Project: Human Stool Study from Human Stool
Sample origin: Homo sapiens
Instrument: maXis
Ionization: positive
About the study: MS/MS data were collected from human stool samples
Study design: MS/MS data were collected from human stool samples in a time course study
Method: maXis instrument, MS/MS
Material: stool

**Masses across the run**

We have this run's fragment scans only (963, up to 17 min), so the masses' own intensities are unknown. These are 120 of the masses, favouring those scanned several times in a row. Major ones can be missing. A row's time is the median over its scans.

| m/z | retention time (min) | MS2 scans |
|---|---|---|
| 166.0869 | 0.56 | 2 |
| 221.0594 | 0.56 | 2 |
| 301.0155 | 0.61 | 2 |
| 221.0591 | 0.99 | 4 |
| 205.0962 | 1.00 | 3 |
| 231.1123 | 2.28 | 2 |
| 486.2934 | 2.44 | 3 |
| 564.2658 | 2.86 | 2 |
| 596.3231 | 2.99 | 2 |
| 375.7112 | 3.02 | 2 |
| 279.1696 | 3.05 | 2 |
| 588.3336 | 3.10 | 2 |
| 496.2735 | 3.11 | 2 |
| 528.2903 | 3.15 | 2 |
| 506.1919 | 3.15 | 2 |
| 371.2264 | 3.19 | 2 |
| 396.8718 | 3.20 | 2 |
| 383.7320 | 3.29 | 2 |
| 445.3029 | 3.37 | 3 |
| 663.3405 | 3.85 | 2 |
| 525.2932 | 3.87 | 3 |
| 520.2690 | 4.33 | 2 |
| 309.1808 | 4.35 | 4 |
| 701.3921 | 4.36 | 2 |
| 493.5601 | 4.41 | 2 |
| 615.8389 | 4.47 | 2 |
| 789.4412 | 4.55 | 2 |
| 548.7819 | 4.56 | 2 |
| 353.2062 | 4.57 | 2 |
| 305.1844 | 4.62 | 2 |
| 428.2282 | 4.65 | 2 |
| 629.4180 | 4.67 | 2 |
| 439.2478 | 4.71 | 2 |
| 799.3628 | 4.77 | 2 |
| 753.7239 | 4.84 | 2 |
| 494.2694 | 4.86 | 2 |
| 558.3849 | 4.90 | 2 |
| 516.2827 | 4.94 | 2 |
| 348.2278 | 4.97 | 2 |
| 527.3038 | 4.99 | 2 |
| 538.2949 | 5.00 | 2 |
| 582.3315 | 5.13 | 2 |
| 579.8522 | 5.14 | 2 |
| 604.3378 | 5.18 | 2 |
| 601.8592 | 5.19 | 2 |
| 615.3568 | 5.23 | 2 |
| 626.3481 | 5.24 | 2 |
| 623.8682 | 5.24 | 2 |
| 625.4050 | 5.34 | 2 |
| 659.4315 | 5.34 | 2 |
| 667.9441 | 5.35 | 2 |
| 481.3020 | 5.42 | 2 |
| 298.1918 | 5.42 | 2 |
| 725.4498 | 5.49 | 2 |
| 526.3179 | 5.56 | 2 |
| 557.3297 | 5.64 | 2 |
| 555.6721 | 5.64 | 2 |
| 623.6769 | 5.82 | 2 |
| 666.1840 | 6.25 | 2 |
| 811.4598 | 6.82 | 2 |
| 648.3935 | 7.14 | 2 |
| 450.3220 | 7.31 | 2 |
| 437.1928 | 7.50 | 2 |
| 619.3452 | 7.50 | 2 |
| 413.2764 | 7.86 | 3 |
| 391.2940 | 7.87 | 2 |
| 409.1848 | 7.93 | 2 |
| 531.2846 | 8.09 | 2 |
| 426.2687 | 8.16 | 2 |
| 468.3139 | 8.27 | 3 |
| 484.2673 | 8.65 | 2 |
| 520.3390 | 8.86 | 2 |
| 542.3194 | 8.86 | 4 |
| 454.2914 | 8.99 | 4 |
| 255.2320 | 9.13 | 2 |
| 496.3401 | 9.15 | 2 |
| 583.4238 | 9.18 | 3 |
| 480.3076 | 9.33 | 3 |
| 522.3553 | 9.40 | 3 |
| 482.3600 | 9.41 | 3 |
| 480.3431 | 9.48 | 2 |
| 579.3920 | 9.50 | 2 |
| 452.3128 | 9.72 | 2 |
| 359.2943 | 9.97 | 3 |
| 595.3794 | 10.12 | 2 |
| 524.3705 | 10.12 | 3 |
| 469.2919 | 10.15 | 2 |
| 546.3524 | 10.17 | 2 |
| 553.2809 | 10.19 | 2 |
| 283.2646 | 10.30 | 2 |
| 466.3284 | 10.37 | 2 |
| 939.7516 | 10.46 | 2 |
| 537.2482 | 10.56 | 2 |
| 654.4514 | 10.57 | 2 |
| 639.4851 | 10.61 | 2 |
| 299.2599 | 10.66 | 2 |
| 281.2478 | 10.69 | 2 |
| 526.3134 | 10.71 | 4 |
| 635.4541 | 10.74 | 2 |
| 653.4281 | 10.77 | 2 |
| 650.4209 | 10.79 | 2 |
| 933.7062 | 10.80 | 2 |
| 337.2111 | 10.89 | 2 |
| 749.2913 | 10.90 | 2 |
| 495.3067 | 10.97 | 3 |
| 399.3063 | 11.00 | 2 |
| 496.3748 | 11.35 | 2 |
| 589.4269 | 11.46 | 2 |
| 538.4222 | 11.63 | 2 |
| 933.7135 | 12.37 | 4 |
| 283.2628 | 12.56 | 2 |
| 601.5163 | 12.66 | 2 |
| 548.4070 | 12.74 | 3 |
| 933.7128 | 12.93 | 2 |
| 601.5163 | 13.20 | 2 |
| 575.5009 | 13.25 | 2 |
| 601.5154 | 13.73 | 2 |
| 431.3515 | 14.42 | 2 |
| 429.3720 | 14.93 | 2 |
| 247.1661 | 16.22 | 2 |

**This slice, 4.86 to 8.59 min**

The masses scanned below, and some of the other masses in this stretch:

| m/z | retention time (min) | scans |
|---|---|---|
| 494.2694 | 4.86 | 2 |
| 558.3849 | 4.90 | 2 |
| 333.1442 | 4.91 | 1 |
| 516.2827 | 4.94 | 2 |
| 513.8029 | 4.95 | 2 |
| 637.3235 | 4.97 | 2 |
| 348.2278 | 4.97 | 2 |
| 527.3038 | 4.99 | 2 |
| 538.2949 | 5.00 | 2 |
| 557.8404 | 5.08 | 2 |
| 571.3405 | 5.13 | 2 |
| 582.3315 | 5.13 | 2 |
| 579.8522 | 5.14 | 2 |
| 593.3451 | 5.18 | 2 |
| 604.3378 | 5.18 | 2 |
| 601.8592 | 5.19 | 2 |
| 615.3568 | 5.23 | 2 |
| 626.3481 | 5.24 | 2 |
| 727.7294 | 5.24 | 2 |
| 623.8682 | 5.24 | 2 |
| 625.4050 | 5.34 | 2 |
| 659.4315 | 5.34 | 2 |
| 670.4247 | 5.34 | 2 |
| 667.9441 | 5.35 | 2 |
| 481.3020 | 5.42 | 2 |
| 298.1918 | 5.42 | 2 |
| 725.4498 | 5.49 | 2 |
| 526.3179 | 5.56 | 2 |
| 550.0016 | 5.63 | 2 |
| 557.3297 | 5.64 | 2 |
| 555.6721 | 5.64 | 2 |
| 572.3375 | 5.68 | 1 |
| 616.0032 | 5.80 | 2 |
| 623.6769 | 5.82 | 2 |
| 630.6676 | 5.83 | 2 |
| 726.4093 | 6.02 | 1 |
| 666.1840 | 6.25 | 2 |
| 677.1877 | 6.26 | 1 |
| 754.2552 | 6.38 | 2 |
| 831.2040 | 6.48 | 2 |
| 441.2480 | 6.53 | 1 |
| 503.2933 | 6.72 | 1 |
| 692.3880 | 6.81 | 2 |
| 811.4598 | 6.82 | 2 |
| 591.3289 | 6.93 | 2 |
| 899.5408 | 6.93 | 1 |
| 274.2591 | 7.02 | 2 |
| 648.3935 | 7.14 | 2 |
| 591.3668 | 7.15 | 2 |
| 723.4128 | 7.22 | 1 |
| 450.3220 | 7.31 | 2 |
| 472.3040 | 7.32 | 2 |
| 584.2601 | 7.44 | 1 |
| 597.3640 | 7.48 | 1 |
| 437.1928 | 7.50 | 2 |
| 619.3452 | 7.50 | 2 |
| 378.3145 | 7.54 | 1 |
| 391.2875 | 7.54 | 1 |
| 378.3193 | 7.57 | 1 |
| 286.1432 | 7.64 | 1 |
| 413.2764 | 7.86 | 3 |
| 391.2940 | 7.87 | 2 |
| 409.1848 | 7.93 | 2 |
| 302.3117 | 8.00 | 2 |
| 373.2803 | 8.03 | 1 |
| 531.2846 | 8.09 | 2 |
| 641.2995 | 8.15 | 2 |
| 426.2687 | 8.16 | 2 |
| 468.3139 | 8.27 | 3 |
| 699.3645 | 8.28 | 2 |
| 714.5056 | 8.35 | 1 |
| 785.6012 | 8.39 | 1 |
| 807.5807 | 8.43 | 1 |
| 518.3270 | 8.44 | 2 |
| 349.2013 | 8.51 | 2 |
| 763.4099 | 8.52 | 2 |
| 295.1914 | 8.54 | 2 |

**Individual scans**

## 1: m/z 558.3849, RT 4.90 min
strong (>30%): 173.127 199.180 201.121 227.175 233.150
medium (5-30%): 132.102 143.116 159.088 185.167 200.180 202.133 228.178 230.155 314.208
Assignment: Likely formula C27H51N5O7 ([M+H]+, ion C27H52N5O7+).

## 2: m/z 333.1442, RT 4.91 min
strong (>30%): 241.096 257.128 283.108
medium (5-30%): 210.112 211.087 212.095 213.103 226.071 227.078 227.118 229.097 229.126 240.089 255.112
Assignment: Likely formula C17H20N2O5 ([M+H]+, ion C17H21N2O5+).

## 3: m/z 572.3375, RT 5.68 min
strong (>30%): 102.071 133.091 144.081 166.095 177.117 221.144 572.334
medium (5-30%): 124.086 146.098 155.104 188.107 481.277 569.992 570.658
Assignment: Losses from the precursor: C3H9NO2 to 481.277.

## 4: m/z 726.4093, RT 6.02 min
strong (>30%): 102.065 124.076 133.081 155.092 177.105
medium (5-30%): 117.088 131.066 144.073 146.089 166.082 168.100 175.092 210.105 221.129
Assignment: Ion C40H50F2N9O2+; neutral C40H49F2N9O2, RDBE 20; structure open.

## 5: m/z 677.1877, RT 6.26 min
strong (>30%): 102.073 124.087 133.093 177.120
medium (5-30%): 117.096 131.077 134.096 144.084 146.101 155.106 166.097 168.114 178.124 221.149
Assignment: Tentative formulas, best first: C31H32F3N4O8S+ 0.12.

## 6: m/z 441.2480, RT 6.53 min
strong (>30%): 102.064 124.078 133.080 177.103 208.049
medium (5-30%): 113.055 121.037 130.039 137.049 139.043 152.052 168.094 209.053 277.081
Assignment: By mass alone: 124.078 C7H10NO+.

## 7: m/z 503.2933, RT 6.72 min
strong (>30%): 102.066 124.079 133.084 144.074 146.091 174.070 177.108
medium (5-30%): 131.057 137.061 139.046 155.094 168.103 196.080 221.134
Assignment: By mass alone: 146.091 C5H12N3O2+.

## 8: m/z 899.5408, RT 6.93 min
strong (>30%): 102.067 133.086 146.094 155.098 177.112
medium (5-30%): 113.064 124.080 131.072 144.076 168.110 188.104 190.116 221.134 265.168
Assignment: Best ion formula, uncertain: C40H83O21+.
Candidates for C40H82O21 [M+H]+, with the chance of each: OCCOCCOCCOCCOCCOCCOCCOCCOCCOCCOCCOCCOCCOCCOCCOCCOCCOCCOCCOCCO: 0.44; none of these: 0.56

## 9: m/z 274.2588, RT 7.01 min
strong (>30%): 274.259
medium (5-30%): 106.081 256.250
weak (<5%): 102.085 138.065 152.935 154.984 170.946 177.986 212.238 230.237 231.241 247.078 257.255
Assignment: Losses from the precursor: H2O to 256.250.

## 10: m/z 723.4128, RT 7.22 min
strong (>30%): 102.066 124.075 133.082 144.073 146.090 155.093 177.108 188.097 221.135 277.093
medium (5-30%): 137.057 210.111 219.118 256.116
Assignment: Unknown.

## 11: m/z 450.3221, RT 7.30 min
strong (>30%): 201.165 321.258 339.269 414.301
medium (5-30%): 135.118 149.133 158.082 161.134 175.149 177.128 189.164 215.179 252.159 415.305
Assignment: [M+H]+ of C26H43NO5, probably Glycoursodeoxycholic acid, CC(CCC(=O)NCC(=O)O)C1CCC2C3C(O)CC4CC(O)CCC4(C)C3CCC12C. Likely class: Steroids and steroid derivatives.
Candidates for C26H43NO5 [M+H]+, with the chance of each: Glycoursodeoxycholic acid, CC(CCC(=O)NCC(=O)O)C1CCC2C3C(O)CC4CC(O)CCC4(C)C3CCC12C: 0.83; glycodeoxycholic acid, CC(CCC(=O)NCC(=O)O)C1CCC2C3CCC4CC(O)CCC4(C)C3CC(O)C12C: 0.03; none of these: 0.14

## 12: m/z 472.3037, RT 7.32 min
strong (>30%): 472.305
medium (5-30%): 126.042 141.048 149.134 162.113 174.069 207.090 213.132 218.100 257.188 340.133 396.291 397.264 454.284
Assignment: Appears at about the same time as scan 11, and the two masses fit one molecule, C26H43NO5, as [M+H]+ there and [M+Na]+ here. That would make the ion C26H43NNaO5+.

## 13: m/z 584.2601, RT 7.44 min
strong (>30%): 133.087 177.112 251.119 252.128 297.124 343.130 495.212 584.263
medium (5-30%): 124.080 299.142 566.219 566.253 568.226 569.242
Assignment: Tentative formulas, best first: C30H38N3O9+ 0.22. Losses from the precursor: H2O to 566.253.

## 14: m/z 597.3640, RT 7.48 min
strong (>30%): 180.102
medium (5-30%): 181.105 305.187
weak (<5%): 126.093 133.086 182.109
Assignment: [M+H]+ of C33H48N4O6, probably Stercobilinogen, CCC1C(=O)NC(Cc2[nH]c(Cc3[nH]c(CC4NC(=O)C(C)C4CC)c(C)c3CCC(=O)O)c(CCC(=O)O)c2C)C1C. Likely class: Tetrapyrroles and derivatives.
Candidates for C33H48N4O6 [M+H]+, with the chance of each: Stercobilinogen, CCC1C(=O)NC(Cc2[nH]c(Cc3[nH]c(CC4NC(=O)C(C)C4CC)c(C)c3CCC(=O)O)c(CCC(=O)O)c2C)C1C: 0.70; none of these: 0.30

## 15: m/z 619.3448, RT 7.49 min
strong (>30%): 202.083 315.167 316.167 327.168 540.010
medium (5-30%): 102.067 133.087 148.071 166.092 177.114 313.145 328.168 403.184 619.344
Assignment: Comes out with scan 14, and the two masses fit one molecule, C33H48N4O6, as [M+H]+ there and [M+Na]+ here. [M+Na]+ of C33H48N4O6, probably Stercobilinogen, CCC1C(=O)NC(Cc2[nH]c(Cc3[nH]c(CC4NC(=O)C(C)C4CC)c(C)c3CCC(=O)O)c(CCC(=O)O)c2C)C1C. This scan alone may not settle the call.
Candidates for C33H48N4O6 [M+Na]+, with the chance of each: Stercobilinogen, CCC1C(=O)NC(Cc2[nH]c(Cc3[nH]c(CC4NC(=O)C(C)C4CC)c(C)c3CCC(=O)O)c(CCC(=O)O)c2C)C1C: 0.72; none of these: 0.28

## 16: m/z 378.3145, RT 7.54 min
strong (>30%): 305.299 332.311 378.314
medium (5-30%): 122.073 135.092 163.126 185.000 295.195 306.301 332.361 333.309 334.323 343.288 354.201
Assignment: Likely formula C22H39N3O2 ([M+H]+, ion C22H40N3O2+). This scan alone may not settle the call.
Candidates for C22H39N3O2 [M+H]+, with the chance of each: CCCCCCCCCCCCCCCC1NC(C(=O)O)Cc2[nH]cnc21 (in silico): 0.14; none of these: 0.86

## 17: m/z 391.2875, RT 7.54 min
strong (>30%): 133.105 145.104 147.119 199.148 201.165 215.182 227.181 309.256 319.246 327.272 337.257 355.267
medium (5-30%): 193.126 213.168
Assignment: Best ion formula, uncertain: C24H39O4+. Likely class: Steroids and steroid derivatives.

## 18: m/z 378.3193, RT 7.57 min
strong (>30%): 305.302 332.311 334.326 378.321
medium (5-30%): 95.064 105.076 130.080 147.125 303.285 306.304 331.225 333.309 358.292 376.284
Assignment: By mass alone: 147.125 C5H15N4O+.

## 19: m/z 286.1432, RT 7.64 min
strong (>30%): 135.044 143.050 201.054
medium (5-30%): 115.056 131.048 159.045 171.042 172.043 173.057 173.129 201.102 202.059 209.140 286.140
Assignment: Composition C17H20NO3+; not identified further. Likely class: Benzodioxoles. This scan alone may not settle the call.

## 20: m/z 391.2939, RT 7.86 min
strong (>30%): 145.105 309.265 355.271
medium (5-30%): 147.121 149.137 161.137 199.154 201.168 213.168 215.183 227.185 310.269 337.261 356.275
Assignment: Losses from the precursor: 2 H2O to 355.271, 3 H2O to 337.261.

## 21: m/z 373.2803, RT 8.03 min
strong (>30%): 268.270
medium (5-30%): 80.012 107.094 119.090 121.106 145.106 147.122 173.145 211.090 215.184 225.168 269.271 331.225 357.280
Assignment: Unknown.

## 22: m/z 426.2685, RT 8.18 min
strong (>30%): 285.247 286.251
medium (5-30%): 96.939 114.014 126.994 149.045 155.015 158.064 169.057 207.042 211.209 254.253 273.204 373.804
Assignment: Losses from the precursor: C2H8NO4P to 285.247.

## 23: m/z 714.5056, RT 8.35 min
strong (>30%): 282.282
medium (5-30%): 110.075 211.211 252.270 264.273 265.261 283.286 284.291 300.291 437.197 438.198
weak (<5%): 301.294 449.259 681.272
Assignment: Best ion formula, uncertain: C39H73NO8P+.
Candidates for C39H72NO8P [M+H]+, with the chance of each: CCC=CCC=CCC=CCCCCCCCC(=O)OCC(O)COP(=O)(O)OCCNC(=O)CCCCCCCCCCCCCCC: 0.16; CCCCCC=CCC=CCC=CCCCCC(=O)OCC(O)COP(=O)(O)OCCNC(=O)CCCCCCCCCCCCCCC: 0.11; none of these: 0.73

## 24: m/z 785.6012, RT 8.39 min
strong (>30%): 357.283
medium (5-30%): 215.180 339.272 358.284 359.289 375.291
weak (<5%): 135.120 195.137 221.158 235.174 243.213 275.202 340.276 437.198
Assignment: Composition C48H81O8+; not identified further. Likely class: Steroids and steroid derivatives.

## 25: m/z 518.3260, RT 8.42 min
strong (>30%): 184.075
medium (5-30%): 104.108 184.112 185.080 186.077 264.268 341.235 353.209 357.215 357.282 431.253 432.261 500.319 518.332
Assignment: LPC 18:3, C26H48NO7P, [M+H]+; lysophosphatidylcholine by its class-specific fragments.

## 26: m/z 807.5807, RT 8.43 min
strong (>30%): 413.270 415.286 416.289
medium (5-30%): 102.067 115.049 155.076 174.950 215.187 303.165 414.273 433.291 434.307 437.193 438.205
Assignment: Composition C48H80NaO8+; not identified further. This scan alone may not settle the call.

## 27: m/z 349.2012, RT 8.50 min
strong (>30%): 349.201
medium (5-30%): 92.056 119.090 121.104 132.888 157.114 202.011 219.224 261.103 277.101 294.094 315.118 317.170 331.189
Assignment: Best ion formula, uncertain: C18H30NaO5+. Another ion of the same compound would help confirm this.

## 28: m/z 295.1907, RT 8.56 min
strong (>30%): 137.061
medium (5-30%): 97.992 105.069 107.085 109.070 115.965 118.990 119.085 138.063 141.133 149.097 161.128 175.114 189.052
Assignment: Likely formula C17H26O4 ([M+H]+, ion C17H27O4+).

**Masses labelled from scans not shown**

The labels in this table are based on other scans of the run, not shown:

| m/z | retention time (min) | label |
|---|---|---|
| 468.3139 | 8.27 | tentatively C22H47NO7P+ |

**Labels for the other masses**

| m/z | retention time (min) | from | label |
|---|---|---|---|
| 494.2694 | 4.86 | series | likely a PEG-type polymer or detergent, one of a series 44.026 Da apart in neutral mass |
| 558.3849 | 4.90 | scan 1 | probably C27H51N5O7 [M+H]+ |
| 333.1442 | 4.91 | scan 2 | probably C17H20N2O5 [M+H]+ |
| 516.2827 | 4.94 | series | likely a PEG-type polymer or detergent, one of a series 44.026 Da apart in neutral mass |
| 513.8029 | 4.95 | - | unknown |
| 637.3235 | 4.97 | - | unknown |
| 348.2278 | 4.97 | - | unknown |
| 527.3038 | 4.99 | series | likely a PEG-type polymer or detergent, one of a series 44.026 Da apart in neutral mass |
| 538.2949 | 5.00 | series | likely a PEG-type polymer or detergent, one of a series 44.026 Da apart in neutral mass |
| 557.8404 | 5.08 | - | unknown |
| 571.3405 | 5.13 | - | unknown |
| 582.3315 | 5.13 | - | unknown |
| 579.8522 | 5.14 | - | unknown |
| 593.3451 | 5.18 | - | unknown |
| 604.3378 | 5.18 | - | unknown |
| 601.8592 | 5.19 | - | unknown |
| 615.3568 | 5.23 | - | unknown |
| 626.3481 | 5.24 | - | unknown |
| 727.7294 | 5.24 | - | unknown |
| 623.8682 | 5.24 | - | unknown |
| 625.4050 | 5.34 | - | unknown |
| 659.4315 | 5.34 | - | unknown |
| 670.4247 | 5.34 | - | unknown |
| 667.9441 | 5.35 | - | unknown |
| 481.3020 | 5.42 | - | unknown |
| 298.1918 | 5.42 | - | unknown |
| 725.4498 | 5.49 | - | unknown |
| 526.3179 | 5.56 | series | likely a PEG-type polymer or detergent, one of a series 44.026 Da apart in neutral mass |
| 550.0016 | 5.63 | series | likely a PEG-type polymer or detergent, one of a series 44.026 Da apart in neutral mass |
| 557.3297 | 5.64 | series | likely a PEG-type polymer or detergent, one of a series 44.026 Da apart in neutral mass |
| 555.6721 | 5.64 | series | likely a PEG-type polymer or detergent, one of a series 44.026 Da apart in neutral mass |
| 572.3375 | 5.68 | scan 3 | unknown |
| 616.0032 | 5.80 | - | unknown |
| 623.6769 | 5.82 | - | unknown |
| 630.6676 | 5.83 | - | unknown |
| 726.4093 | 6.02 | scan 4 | C40H50F2N9O2+ |
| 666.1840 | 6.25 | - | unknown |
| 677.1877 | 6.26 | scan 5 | unknown |
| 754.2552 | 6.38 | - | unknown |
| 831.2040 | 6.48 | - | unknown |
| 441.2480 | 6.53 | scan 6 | unknown |
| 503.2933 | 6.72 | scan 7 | unknown |
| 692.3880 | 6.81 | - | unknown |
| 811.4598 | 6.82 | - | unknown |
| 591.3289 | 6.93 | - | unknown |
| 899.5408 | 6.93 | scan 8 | tentatively C40H83O21+ |
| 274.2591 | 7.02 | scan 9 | unknown |
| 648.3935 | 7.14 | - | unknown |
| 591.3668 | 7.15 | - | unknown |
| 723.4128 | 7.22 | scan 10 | unknown |
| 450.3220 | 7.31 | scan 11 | likely Glycoursodeoxycholic acid, C26H43NO5 [M+H]+ |
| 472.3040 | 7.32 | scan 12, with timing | probably [M+Na]+ of the molecule that gives 450.3220 (likely Glycoursodeoxycholic acid) |
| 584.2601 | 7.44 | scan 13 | unknown |
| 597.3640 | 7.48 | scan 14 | likely Stercobilinogen, C33H48N4O6 [M+H]+ |
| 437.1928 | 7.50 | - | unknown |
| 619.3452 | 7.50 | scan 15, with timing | probably [M+Na]+ of the molecule that gives 597.3640 (likely Stercobilinogen) |
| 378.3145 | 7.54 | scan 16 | probably C22H39N3O2 [M+H]+ |
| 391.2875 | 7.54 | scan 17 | tentatively C24H39O4+ |
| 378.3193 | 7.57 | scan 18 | unknown |
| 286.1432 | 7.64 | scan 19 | probably C17H20NO3+ |
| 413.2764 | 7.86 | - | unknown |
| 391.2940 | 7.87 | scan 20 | unknown |
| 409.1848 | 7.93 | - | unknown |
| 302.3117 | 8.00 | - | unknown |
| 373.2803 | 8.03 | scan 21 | unknown |
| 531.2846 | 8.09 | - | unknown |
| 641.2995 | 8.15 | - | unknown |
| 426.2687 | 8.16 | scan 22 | unknown |
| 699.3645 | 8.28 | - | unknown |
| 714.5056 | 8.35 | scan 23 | tentatively C39H73NO8P+ |
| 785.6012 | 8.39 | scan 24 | C48H81O8+ |
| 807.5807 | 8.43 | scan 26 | probably C48H80NaO8+ |
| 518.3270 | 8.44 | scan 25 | LPC 18:3, C26H48NO7P [M+H]+ |
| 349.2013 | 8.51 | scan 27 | tentatively C18H30NaO5+ |
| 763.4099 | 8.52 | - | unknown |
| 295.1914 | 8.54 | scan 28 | probably C17H26O4 [M+H]+ |

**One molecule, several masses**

- At 7.31 min, 2 masses probably come from one molecule, likely Glycoursodeoxycholic acid (C26H43NO5): 450.3220 [M+H]+ and 472.3040 [M+Na]+.
- At 7.48 min, 2 masses probably come from one molecule, likely Stercobilinogen (C33H48N4O6): 597.3640 [M+H]+ and 619.3452 [M+Na]+.